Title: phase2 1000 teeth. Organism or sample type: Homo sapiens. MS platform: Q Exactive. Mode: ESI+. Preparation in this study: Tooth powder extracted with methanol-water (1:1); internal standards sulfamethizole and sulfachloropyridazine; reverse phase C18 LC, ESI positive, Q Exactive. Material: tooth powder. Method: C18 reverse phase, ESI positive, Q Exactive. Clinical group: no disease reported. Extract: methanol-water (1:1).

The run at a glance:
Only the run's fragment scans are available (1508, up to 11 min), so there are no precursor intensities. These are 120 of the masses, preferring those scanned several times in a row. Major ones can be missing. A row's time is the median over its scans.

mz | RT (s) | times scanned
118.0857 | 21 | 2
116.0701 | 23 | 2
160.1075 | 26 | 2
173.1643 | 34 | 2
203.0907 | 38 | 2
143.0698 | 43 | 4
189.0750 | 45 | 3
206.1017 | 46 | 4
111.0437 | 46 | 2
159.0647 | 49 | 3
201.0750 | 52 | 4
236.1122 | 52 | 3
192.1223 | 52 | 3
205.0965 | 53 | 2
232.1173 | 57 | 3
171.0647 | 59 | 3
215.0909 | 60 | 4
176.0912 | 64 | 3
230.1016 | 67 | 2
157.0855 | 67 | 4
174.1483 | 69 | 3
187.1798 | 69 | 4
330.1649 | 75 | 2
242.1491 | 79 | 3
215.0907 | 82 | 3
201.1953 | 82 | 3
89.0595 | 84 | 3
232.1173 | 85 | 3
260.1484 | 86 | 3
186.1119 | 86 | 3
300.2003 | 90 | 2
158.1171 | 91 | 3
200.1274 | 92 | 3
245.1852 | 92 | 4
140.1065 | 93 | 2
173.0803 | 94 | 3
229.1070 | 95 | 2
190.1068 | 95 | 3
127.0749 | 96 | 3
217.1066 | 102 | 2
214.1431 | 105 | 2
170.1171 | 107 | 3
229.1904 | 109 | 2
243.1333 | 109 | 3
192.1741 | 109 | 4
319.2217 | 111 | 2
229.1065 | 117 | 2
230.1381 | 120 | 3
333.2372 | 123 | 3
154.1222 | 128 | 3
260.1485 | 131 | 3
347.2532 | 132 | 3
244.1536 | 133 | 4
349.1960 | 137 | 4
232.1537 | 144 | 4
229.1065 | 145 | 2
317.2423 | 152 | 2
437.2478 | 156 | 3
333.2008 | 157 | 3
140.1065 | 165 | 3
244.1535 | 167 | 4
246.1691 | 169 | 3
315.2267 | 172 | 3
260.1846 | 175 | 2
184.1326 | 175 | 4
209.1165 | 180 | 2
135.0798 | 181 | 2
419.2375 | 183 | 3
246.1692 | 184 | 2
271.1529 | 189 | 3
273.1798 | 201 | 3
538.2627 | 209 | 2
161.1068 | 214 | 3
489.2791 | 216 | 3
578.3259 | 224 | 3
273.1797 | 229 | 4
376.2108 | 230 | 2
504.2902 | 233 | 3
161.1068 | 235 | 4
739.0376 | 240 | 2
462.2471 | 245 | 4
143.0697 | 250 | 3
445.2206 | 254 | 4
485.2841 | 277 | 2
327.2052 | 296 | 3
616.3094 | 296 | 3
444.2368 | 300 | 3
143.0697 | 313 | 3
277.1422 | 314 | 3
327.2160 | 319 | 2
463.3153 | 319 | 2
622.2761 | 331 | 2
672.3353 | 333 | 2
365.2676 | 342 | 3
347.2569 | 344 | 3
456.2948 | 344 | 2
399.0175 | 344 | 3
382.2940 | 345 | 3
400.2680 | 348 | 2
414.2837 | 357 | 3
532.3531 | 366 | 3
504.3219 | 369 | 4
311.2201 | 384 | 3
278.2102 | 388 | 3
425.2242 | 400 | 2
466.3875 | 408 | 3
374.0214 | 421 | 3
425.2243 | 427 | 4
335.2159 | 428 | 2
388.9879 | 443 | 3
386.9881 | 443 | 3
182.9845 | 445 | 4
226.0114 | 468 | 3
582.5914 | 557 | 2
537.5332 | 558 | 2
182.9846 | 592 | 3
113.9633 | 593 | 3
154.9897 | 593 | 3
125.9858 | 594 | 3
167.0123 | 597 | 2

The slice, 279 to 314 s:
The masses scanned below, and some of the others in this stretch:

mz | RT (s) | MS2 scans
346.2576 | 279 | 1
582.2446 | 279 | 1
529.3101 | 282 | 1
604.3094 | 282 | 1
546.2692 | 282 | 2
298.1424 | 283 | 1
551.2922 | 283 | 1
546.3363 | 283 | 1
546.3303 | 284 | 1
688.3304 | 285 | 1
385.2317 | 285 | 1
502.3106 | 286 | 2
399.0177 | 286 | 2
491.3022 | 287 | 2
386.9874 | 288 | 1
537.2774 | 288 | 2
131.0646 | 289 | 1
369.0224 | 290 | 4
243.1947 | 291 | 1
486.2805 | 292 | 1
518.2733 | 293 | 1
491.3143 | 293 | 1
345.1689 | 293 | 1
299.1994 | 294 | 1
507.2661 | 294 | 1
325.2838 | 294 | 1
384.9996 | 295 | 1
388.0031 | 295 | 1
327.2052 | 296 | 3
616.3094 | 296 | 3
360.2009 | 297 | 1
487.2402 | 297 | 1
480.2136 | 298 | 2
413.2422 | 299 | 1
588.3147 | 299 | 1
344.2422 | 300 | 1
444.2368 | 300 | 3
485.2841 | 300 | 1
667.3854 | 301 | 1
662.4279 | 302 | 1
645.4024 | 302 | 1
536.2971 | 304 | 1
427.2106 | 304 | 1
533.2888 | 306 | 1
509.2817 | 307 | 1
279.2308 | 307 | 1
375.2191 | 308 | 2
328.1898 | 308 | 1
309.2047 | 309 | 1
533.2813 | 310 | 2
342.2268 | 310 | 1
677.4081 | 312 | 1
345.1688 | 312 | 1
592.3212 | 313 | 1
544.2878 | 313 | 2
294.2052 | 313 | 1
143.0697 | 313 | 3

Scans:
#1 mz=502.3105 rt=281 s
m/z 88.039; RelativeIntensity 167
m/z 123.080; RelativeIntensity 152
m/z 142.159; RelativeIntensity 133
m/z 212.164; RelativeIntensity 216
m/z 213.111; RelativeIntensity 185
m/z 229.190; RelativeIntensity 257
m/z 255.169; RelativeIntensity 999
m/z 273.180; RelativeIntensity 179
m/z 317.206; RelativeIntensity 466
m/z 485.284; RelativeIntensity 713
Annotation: Composition C24H44N3O8+; not identified further.
Peak formulas, by exact mass:
485.284 = C24H41N2O8+ (NH3 lost)
317.206 = C15H29N2O5+
273.180 = C13H25N2O4+
255.169 = C13H23N2O3+
229.190 = C12H25N2O2+
213.111 = C11H17O4+
212.164 = C12H22NO2+
142.159 = C9H20N+
123.080 = C8H11O+
88.039 = C3H6NO2+

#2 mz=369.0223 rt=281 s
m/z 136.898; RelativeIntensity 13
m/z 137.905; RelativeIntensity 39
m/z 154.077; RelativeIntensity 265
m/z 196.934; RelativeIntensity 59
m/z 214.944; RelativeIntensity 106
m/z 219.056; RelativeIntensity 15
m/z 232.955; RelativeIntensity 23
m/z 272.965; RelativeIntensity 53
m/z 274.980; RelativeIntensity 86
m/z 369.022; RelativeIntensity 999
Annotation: Reads as inorganic or metal-containing ion.

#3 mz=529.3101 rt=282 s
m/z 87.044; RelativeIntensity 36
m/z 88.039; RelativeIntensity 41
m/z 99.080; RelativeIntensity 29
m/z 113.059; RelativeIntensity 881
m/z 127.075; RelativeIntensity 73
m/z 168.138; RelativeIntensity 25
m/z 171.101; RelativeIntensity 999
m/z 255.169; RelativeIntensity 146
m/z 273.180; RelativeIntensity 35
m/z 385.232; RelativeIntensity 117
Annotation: Best ion formula, uncertain: C26H45N2O9+.
Peak formulas, by exact mass:
385.232 = C19H33N2O6+
255.169 = C13H23N2O3+
171.101 = C9H15O3+
127.075 = C7H11O2+
113.059 = C6H9O2+
88.039 = C3H6NO2+

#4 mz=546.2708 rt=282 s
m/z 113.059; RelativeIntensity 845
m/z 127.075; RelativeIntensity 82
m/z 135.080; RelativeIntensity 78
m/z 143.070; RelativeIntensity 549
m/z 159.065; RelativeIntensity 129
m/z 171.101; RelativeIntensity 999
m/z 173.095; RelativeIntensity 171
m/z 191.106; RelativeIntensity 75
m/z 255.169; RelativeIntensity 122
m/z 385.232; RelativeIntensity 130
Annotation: By mass alone: 171.101 C9H15O3+, 159.065 C7H11O4+, 143.070 C7H11O3+, 135.080 C9H11O+, 127.075 C7H11O2+, 113.059 C6H9O2+. No formula scored well. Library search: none.

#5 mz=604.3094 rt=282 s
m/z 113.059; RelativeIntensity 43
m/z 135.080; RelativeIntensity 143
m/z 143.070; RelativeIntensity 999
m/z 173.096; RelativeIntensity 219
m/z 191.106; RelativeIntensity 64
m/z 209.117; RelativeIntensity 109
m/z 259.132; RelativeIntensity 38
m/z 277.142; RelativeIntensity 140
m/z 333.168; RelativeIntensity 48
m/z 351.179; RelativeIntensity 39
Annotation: C32H46NO10+; most likely C32H42O10 as [M+NH4]+. No structure assigned.
Candidates for C32H42O10 [M+NH4]+, with the chance of each:
C=C(C)C(=O)OCC(O)COCC(O)COc1ccc(C(C)(C)c2ccc(OCC(O)COC(=O)C(=C)C)cc2)cc1 (in silico) 16%
not listed 84%
Peak formulas, by exact mass:
333.168 = C19H25O5+
277.142 = C16H21O4+
209.117 = C12H17O3+
191.106 = C12H15O2+
173.096 = C12H13O+
143.070 = C7H11O3+
135.080 = C9H11O+
113.059 = C6H9O2+

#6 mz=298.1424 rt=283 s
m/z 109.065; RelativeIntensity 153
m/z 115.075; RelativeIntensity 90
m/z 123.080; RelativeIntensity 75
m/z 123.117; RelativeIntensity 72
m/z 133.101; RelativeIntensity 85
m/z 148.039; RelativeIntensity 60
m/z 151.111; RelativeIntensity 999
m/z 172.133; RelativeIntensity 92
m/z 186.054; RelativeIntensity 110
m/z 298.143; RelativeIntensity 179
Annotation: Composition C18H20NO3+; not identified further.
Peak formulas, by exact mass:
298.143 = C18H20NO3+ precursor
186.054 = C11H8NO2+
151.111 = C10H15O+
148.039 = C8H6NO2+
133.101 = C10H13+
123.117 = C9H15+
123.080 = C8H11O+
115.075 = C6H11O2+
109.065 = C7H9O+

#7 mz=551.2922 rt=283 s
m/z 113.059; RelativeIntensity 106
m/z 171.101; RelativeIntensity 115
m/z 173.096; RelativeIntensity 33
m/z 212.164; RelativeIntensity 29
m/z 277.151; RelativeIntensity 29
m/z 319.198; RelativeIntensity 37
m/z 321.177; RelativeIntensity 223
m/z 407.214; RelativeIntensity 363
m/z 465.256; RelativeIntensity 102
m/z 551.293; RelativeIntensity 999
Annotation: C26H44N2NaO9+; most likely C26H44N2O9 as [M+Na]+. No structure assigned.
Peak formulas, by exact mass:
551.293 = C26H44N2NaO9+ precursor
465.256 = C22H38N2NaO7+ (C4H6O2 lost)
407.214 = C19H32N2NaO6+
321.177 = C15H26N2NaO4+
319.198 = C16H28N2NaO3+
277.151 = C13H22N2NaO3+
212.164 = C12H22NO2+
173.096 = C12H13O+
171.101 = C9H15O3+
113.059 = C6H9O2+

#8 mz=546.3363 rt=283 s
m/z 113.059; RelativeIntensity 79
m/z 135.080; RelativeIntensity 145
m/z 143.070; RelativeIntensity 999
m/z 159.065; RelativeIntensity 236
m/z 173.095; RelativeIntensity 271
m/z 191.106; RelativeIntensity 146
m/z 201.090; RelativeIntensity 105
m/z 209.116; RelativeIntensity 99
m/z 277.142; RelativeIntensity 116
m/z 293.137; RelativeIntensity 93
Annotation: Comes out with scan 7, and together they fit one molecule, C26H44N2O9, as [M+Na]+ there and [M+NH4]+ here. The ion is then C26H48N3O9+.
Peak formulas, by exact mass:
293.137 = C16H21O5+
277.142 = C16H21O4+
209.116 = C12H17O3+
201.090 = C13H13O2+
191.106 = C12H15O2+
173.095 = C12H13O+
159.065 = C7H11O4+
143.070 = C7H11O3+
135.080 = C9H11O+
113.059 = C6H9O2+

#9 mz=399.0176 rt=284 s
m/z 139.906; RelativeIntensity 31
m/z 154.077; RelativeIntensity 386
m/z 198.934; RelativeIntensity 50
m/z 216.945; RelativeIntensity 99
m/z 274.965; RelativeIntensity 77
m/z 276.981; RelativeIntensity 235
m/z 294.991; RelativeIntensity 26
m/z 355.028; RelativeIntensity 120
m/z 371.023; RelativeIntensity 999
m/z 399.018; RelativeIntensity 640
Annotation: Precursor loses CO to 371.023, CO2 to 355.028. No formula scored well. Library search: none.

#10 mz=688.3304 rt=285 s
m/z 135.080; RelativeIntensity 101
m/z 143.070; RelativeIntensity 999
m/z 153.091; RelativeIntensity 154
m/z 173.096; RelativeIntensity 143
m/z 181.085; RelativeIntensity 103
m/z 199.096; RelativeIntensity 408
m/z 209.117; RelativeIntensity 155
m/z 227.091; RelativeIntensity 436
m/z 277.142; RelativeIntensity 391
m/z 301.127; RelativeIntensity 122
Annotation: Best ion formula, uncertain: C36H50NO12+.
Peak formulas, by exact mass:
301.127 = C14H21O7+
277.142 = C16H21O4+
227.091 = C11H15O5+
209.117 = C12H17O3+
199.096 = C10H15O4+
181.085 = C10H13O3+
173.096 = C12H13O+
153.091 = C9H13O2+
143.070 = C7H11O3+
135.080 = C9H11O+

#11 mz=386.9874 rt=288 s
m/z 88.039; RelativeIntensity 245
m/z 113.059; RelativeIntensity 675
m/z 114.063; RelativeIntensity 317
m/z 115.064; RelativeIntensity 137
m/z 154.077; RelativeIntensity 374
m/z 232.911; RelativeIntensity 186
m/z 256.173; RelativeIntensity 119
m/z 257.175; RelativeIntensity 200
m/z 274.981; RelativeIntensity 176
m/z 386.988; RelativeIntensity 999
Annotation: Best ion formula, uncertain: C11H11Cl2F2N4O3S+.
Peak formulas, by exact mass:
386.988 = C11H11Cl2F2N4O3S+ precursor
113.059 = C6H9O2+
88.039 = C3H6NO2+

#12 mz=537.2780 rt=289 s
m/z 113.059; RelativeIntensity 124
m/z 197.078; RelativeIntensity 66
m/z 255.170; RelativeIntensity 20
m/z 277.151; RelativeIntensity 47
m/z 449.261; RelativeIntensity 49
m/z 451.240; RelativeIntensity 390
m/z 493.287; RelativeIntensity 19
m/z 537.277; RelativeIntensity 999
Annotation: C25H42N2NaO9+; most likely C25H42N2O9 as [M+Na]+. No structure assigned. Class: Carboxylic acids and derivatives.
Peak formulas, by exact mass:
537.277 = C25H42N2NaO9+ precursor
493.287 = C24H42N2NaO7+ (CO2 lost)
451.240 = C21H36N2NaO7+ (C4H6O2 lost)
449.261 = C22H38N2NaO6+ (C3H4O3 lost)
277.151 = C13H22N2NaO3+
255.170 = C13H23N2O3+
197.078 = C8H14NaO4+
113.059 = C6H9O2+

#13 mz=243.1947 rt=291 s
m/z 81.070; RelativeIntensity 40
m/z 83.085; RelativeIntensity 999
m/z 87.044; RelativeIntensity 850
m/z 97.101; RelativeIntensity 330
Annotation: Composition C14H27O3+; not identified further.
Peak formulas, by exact mass:
97.101 = C7H13+
87.044 = C4H7O2+
83.085 = C6H11+
81.070 = C6H9+

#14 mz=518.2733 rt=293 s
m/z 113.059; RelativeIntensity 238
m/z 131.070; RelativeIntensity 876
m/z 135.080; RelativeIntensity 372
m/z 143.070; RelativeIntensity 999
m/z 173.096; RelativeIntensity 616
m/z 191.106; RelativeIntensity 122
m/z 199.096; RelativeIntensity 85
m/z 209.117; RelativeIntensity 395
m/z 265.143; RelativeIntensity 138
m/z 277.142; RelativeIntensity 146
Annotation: C28H40NO8+; most likely C28H36O8 as [M+NH4]+. No structure assigned.
Candidates for C28H36O8 [M+NH4]+, with the chance of each:
C=C(C)C(=O)OCC(O)COc1ccc(C(C)(C)c2ccc(OCC(O)COC(=O)CC)cc2)cc1 (in silico) 19%
C=CC(O)OCC(O)COc1ccc(C(C)(C)c2ccc(OCC(O)COC3OC3C=C)cc2)cc1 4%
not listed 77%
Peak formulas, by exact mass:
277.142 = C16H21O4+
265.143 = C15H21O4+
209.117 = C12H17O3+
199.096 = C10H15O4+
191.106 = C12H15O2+
173.096 = C12H13O+
143.070 = C7H11O3+
135.080 = C9H11O+
131.070 = C6H11O3+
113.059 = C6H9O2+

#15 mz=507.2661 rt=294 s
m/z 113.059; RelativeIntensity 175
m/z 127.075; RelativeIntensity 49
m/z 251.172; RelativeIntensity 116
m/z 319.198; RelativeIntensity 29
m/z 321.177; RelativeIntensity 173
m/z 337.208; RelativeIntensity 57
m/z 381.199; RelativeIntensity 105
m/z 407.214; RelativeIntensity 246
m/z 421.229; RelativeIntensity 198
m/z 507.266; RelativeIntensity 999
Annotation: C24H40N2NaO8+; most likely C24H40N2O8 as [M+Na]+. No structure assigned. Class: Carboxylic acids and derivatives.
Peak formulas, by exact mass:
507.266 = C24H40N2NaO8+ precursor
421.229 = C20H34N2NaO6+ (C4H6O2 lost)
407.214 = C19H32N2NaO6+
381.199 = C17H30N2NaO6+
337.208 = C16H30N2NaO4+
321.177 = C15H26N2NaO4+
319.198 = C16H28N2NaO3+
251.172 = C12H24N2NaO2+
127.075 = C7H11O2+
113.059 = C6H9O2+

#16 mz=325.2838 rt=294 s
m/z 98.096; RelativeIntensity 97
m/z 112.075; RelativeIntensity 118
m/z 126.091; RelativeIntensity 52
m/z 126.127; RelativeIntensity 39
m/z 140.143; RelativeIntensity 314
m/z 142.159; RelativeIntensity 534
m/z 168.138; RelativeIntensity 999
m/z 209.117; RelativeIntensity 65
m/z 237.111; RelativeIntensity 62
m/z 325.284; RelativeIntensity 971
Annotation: C19H37N2O2+; most likely C19H36N2O2 as [M+H]+. No structure assigned.
Peak formulas, by exact mass:
325.284 = C19H37N2O2+ precursor
168.138 = C10H18NO+
142.159 = C9H20N+
140.143 = C9H18N+
126.091 = C7H12NO+
112.075 = C6H10NO+
98.096 = C6H12N+

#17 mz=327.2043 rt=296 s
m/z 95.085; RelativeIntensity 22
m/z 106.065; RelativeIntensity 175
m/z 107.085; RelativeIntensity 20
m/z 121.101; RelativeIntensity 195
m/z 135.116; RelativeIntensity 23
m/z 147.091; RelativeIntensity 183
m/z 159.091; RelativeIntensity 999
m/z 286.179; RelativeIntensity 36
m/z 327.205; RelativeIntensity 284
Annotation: C20H27N2O2+; most likely C20H26N2O2 as [M+H]+. No structure assigned.
Peak formulas, by exact mass:
327.205 = C20H27N2O2+ precursor
159.091 = C10H11N2+
147.091 = C9H11N2+
121.101 = C9H13+
106.065 = C7H8N+

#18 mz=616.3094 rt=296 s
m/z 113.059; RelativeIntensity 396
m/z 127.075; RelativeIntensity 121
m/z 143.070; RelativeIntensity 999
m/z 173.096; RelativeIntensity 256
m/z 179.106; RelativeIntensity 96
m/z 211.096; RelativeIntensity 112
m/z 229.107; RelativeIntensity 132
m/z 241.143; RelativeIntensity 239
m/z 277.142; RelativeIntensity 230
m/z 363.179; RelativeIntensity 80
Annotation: C33H46NO10+; most likely C33H42O10 as [M+NH4]+. No structure assigned.
Peak formulas, by exact mass:
363.179 = C20H27O6+
277.142 = C16H21O4+
241.143 = C13H21O4+
229.107 = C11H17O5+
211.096 = C11H15O4+
179.106 = C11H15O2+
173.096 = C12H13O+
143.070 = C7H11O3+
127.075 = C7H11O2+
113.059 = C6H9O2+

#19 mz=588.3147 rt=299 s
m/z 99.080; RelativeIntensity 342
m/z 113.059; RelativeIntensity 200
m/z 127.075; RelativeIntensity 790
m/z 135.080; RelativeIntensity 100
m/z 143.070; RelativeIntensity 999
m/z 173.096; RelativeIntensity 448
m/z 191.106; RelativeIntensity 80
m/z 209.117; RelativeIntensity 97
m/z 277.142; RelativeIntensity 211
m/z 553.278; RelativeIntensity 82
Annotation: C32H46NO9+; most likely C32H42O9 as [M+NH4]+. No structure assigned. Class: Benzene and substituted derivatives.
Peak formulas, by exact mass:
553.278 = C32H41O8+ (H2O + NH3 lost)
277.142 = C16H21O4+
209.117 = C12H17O3+
191.106 = C12H15O2+
173.096 = C12H13O+
143.070 = C7H11O3+
135.080 = C9H11O+
127.075 = C7H11O2+
113.059 = C6H9O2+
99.080 = C6H11O+

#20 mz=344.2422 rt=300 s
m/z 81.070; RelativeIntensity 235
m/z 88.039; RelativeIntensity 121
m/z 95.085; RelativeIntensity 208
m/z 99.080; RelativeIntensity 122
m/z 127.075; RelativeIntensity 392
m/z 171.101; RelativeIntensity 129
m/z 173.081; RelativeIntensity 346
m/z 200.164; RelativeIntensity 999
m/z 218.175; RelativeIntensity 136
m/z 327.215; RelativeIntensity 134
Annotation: Best ion formula, uncertain: C18H34NO5+.
Peak formulas, by exact mass:
327.215 = C18H31O5+ (NH3 lost)
218.175 = C11H24NO3+
200.164 = C11H22NO2+
173.081 = C8H13O4+
171.101 = C9H15O3+
127.075 = C7H11O2+
99.080 = C6H11O+
95.085 = C7H11+
88.039 = C3H6NO2+
81.070 = C6H9+

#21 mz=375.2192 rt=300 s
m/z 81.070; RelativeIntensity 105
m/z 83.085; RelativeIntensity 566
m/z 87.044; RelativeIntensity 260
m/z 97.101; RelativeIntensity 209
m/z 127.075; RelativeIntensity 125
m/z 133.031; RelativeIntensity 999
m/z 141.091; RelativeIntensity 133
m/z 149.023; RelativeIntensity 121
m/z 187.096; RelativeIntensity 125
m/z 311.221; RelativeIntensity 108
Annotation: By mass alone: 141.091 C8H13O2+, 127.075 C7H11O2+, 97.101 C7H13+, 87.044 C4H7O2+, 83.085 C6H11+, 81.070 C6H9+. Tentative formulas, best first: C19H35O5S+, score 0.10. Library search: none.

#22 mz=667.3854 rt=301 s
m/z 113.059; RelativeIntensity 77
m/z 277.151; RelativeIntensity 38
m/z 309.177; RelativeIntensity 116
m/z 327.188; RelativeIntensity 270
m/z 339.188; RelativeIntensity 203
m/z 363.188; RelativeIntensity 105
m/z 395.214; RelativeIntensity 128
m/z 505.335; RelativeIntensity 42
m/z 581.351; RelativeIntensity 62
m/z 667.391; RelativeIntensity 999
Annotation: Precursor loses C6H10O5 to 505.335. By mass alone: 113.059 C6H9O2+. No formula scored well. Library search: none.

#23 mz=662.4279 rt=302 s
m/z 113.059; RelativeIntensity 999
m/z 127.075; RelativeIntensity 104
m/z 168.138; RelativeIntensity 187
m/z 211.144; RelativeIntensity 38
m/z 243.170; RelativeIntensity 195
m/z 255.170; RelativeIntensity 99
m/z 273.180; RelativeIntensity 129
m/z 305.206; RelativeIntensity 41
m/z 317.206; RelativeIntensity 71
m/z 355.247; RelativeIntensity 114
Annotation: By mass alone: 168.138 C10H18NO+, 127.075 C7H11O2+, 113.059 C6H9O2+. No formula scored well. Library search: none.

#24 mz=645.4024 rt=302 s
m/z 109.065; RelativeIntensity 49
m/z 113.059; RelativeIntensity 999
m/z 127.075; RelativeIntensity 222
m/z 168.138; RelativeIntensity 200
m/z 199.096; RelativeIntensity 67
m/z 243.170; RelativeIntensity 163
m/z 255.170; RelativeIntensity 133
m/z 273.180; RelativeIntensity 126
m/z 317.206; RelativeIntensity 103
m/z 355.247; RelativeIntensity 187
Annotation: By mass alone: 168.138 C10H18NO+, 127.075 C7H11O2+, 113.059 C6H9O2+. No formula scored well. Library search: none.

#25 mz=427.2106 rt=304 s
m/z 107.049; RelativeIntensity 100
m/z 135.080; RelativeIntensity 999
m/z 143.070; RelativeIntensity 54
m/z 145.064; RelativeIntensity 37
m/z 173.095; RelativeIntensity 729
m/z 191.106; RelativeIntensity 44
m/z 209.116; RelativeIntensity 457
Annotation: [M+H]+ of C25H30O6; a weak lead is C=C(C)C(=O)OCC(O)COc1ccc(C(C)(C)c2ccc(OCC3CO3)cc2)cc1 or something close to it.
Candidates, with the chance of each:
C=C(C)C(=O)OCC(O)COc1ccc(C(C)(C)c2ccc(OCC3CO3)cc2)cc1 as [M+H]+ 16%
C=C(C)C(=O)OCC(O)COc1ccc(C(C)(C)c2ccc(OCC(O)CO)cc2)cc1 as [M+H-H2O]+ (in silico) 3%
not listed 81%
Peak formulas, by exact mass:
209.116 = C12H17O3+
191.106 = C12H15O2+
173.095 = C12H13O+
143.070 = C7H11O3+
135.080 = C9H11O+
107.049 = C7H7O+

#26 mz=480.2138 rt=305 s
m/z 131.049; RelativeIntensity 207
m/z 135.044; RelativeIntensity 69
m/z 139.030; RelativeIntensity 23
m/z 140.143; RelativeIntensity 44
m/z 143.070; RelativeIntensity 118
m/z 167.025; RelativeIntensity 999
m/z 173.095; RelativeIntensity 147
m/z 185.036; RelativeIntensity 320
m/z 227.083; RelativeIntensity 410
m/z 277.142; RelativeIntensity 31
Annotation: C25H35ClNO6+; most likely C25H31ClO6 as [M+NH4]+. No structure assigned.
Candidates for C25H31ClO6 [M+NH4]+, with the chance of each:
C=C(C)C(=O)OCC(O)COc1ccc(C(C)(C)c2ccc(OCC(O)CCl)cc2)cc1 (in silico) 22%
not listed 78%
Peak formulas, by exact mass:
227.083 = C12H16ClO2+
185.036 = C9H10ClO2+
173.095 = C12H13O+
167.025 = C9H8ClO+
143.070 = C7H11O3+
135.044 = C8H7O2+
131.049 = C9H7O+

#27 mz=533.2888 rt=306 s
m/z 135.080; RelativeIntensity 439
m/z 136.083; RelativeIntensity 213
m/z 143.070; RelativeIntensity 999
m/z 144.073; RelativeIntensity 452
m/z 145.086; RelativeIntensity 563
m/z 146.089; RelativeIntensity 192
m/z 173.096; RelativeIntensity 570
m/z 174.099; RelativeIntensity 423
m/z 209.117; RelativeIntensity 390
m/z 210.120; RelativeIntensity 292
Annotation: By mass alone: 145.086 C7H13O3+, 143.070 C7H11O3+, 135.080 C9H11O+. No formula scored well. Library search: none.

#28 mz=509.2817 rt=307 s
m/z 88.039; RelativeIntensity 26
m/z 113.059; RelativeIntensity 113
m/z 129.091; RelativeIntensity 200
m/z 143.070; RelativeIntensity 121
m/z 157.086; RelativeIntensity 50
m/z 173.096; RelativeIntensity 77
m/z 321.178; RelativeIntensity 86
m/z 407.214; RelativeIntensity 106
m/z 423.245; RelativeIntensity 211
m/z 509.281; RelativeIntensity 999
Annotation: C24H42N2NaO8+; most likely C24H42N2O8 as [M+Na]+. No structure assigned.
Peak formulas, by exact mass:
509.281 = C24H42N2NaO8+ precursor
423.245 = C20H36N2NaO6+ (C4H6O2 lost)
407.214 = C19H32N2NaO6+
321.178 = C15H26N2NaO4+
173.096 = C12H13O+
157.086 = C8H13O3+
143.070 = C7H11O3+
129.091 = C7H13O2+
113.059 = C6H9O2+
88.039 = C3H6NO2+

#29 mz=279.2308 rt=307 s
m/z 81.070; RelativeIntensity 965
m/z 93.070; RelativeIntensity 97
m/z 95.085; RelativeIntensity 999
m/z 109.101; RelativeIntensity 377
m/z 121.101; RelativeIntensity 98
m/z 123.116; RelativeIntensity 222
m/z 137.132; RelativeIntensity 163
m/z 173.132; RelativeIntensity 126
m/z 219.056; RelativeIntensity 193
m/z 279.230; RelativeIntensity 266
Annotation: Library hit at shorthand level: FA 18:3 | C18H30O2 | [M+H]+.
Peak formulas, by exact mass:
279.230 = C18H31O2+ precursor
137.132 = C10H17+
123.116 = C9H15+
121.101 = C9H13+
109.101 = C8H13+
95.085 = C7H11+
93.070 = C7H9+
81.070 = C6H9+

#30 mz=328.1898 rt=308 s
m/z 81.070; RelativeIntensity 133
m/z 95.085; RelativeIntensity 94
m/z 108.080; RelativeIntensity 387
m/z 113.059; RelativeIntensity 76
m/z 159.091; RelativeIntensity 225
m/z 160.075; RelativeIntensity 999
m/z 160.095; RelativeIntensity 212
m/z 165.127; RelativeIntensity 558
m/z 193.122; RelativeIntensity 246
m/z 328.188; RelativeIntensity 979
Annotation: Composition C20H26NO3+; not identified further.
Peak formulas, by exact mass:
328.188 = C20H26NO3+ precursor
193.122 = C12H17O2+
165.127 = C11H17O+
160.075 = C10H10NO+
113.059 = C6H9O2+
108.080 = C7H10N+
95.085 = C7H11+
81.070 = C6H9+

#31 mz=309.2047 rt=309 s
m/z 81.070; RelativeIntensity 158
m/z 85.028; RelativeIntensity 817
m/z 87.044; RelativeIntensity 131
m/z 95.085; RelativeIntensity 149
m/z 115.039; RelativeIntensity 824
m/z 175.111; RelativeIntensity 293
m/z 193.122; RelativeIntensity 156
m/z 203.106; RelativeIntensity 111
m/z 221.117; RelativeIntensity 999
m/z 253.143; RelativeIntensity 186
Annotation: Composition C18H29O4+; not identified further.
Peak formulas, by exact mass:
253.143 = C14H21O4+ (C4H8 lost)
221.117 = C13H17O3+ (C5H12O lost)
193.122 = C12H17O2+
175.111 = C12H15O+
115.039 = C5H7O3+
95.085 = C7H11+
87.044 = C4H7O2+
85.028 = C4H5O2+
81.070 = C6H9+

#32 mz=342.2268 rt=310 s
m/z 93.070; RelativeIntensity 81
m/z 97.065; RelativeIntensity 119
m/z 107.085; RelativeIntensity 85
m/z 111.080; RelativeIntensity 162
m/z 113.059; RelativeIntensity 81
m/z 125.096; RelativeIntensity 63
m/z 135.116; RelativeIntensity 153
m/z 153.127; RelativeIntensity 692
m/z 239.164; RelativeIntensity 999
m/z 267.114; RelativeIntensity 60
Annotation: Best ion formula, uncertain: C18H32NO5+.
Peak formulas, by exact mass:
239.164 = C14H23O3+
153.127 = C10H17O+
135.116 = C10H15+
125.096 = C8H13O+
113.059 = C6H9O2+
111.080 = C7H11O+
107.085 = C8H11+
97.065 = C6H9O+
93.070 = C7H9+

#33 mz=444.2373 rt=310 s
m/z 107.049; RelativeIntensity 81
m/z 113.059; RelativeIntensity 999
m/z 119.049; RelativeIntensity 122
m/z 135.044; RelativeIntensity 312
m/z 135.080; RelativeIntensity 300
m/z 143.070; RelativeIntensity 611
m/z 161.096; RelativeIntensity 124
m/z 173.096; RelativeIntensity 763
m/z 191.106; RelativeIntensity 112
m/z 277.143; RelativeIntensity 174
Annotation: Comes out with scan 25, and together they fit one molecule, C25H30O6, as [M+H]+ there and [M+NH4]+ here. That would make the ion C25H34NO6+.
Candidates for C25H30O6 [M+NH4]+, with the chance of each:
C=C(C)C(=O)OCC(O)COc1ccc(C(C)(C)c2ccc(OCC3CO3)cc2)cc1 49%
not listed 51%
Peak formulas, by exact mass:
277.143 = C16H21O4+
191.106 = C12H15O2+
173.096 = C12H13O+
161.096 = C11H13O+
143.070 = C7H11O3+
135.080 = C9H11O+
135.044 = C8H7O2+
119.049 = C8H7O+
113.059 = C6H9O2+
107.049 = C7H7O+

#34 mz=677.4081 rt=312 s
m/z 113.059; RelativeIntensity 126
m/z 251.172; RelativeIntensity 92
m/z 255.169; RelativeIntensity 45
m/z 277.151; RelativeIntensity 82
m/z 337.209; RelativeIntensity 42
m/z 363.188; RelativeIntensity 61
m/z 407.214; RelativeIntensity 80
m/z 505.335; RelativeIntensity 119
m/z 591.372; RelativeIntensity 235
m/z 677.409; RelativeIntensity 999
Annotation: Best ion formula, uncertain: C33H58N4NaO9+.
Peak formulas, by exact mass:
677.409 = C33H58N4NaO9+ precursor
407.214 = C19H32N2NaO6+
363.188 = C17H28N2NaO5+
337.209 = C16H30N2NaO4+
277.151 = C13H22N2NaO3+
255.169 = C13H23N2O3+
251.172 = C12H24N2NaO2+
113.059 = C6H9O2+

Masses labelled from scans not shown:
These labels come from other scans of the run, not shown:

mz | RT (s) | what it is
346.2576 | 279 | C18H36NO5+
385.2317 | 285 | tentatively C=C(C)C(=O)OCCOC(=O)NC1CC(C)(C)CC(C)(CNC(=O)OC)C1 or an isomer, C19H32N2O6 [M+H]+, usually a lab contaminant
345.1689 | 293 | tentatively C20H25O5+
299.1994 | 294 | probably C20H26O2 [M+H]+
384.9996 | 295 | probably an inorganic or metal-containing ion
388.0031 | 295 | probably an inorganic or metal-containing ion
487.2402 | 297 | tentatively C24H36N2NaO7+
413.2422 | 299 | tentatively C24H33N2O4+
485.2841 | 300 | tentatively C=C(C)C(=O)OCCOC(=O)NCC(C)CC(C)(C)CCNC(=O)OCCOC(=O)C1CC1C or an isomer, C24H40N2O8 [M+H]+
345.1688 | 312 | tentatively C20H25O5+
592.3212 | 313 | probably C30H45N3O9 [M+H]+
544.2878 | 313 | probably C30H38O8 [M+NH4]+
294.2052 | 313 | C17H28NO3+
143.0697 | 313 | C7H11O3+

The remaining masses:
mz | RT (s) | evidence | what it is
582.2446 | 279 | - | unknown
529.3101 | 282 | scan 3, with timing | probably [M+H]+ of the molecule that gives 546.3363 (C26H44N2O9)
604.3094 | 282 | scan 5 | probably C32H42O10 [M+NH4]+
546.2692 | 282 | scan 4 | unknown
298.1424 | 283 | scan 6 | C18H20NO3+
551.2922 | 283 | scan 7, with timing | probably [M+Na]+ of the molecule that gives 546.3363 (C26H44N2O9)
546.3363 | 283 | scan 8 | probably C26H44N2O9 [M+NH4]+
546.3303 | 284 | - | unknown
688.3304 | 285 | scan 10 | tentatively C36H50NO12+
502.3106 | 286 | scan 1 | C24H44N3O8+
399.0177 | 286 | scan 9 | unknown
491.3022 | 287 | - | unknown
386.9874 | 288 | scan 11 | tentatively C11H11Cl2F2N4O3S+
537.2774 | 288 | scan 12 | probably C25H42N2O9 [M+Na]+
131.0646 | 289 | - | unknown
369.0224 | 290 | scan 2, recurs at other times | probably an inorganic or metal-containing ion (perhaps background, or a peak's tail)
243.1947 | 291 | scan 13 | C14H27O3+
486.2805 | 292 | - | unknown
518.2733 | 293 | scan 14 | probably C28H36O8 [M+NH4]+
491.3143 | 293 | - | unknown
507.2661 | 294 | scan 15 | probably C24H40N2O8 [M+Na]+
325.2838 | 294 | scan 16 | probably C19H36N2O2 [M+H]+
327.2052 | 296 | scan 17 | probably C20H26N2O2 [M+H]+
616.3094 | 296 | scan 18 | probably C33H42O10 [M+NH4]+
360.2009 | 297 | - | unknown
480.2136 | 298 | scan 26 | probably C25H31ClO6 [M+NH4]+
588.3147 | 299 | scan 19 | probably C32H42O9 [M+NH4]+
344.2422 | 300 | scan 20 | tentatively C18H34NO5+
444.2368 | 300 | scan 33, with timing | probably [M+NH4]+ of the molecule that gives 427.2106 (C25H30O6)
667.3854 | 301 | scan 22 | unknown
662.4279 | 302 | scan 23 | unknown
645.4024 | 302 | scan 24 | unknown
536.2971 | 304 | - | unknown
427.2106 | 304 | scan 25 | tentatively C=C(C)C(=O)OCC(O)COc1ccc(C(C)(C)c2ccc(OCC3CO3)cc2)cc1 or an isomer, C25H30O6 [M+H]+
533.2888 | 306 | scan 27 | unknown
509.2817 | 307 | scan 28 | probably C24H42N2O8 [M+Na]+
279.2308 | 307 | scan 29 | putatively FA 18:3, C18H30O2 [M+H]+
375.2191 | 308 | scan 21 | unknown
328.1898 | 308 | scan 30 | C20H26NO3+
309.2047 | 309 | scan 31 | C18H29O4+
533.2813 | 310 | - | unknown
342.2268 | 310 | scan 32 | tentatively C18H32NO5+
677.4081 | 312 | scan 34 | tentatively C33H58N4NaO9+

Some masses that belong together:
- At 283 s, 3 masses probably come from one molecule, C26H44N2O9: 546.3363 [M+NH4]+, 529.3101 [M+H]+ and 551.2922 [M+Na]+.
- At 304 s, 2 masses probably come from one molecule, tentatively C=C(C)C(=O)OCC(O)COc1ccc(C(C)(C)c2ccc(OCC3CO3)cc2)cc1 or an isomer (C25H30O6): 427.2106 [M+H]+ and 444.2368 [M+NH4]+.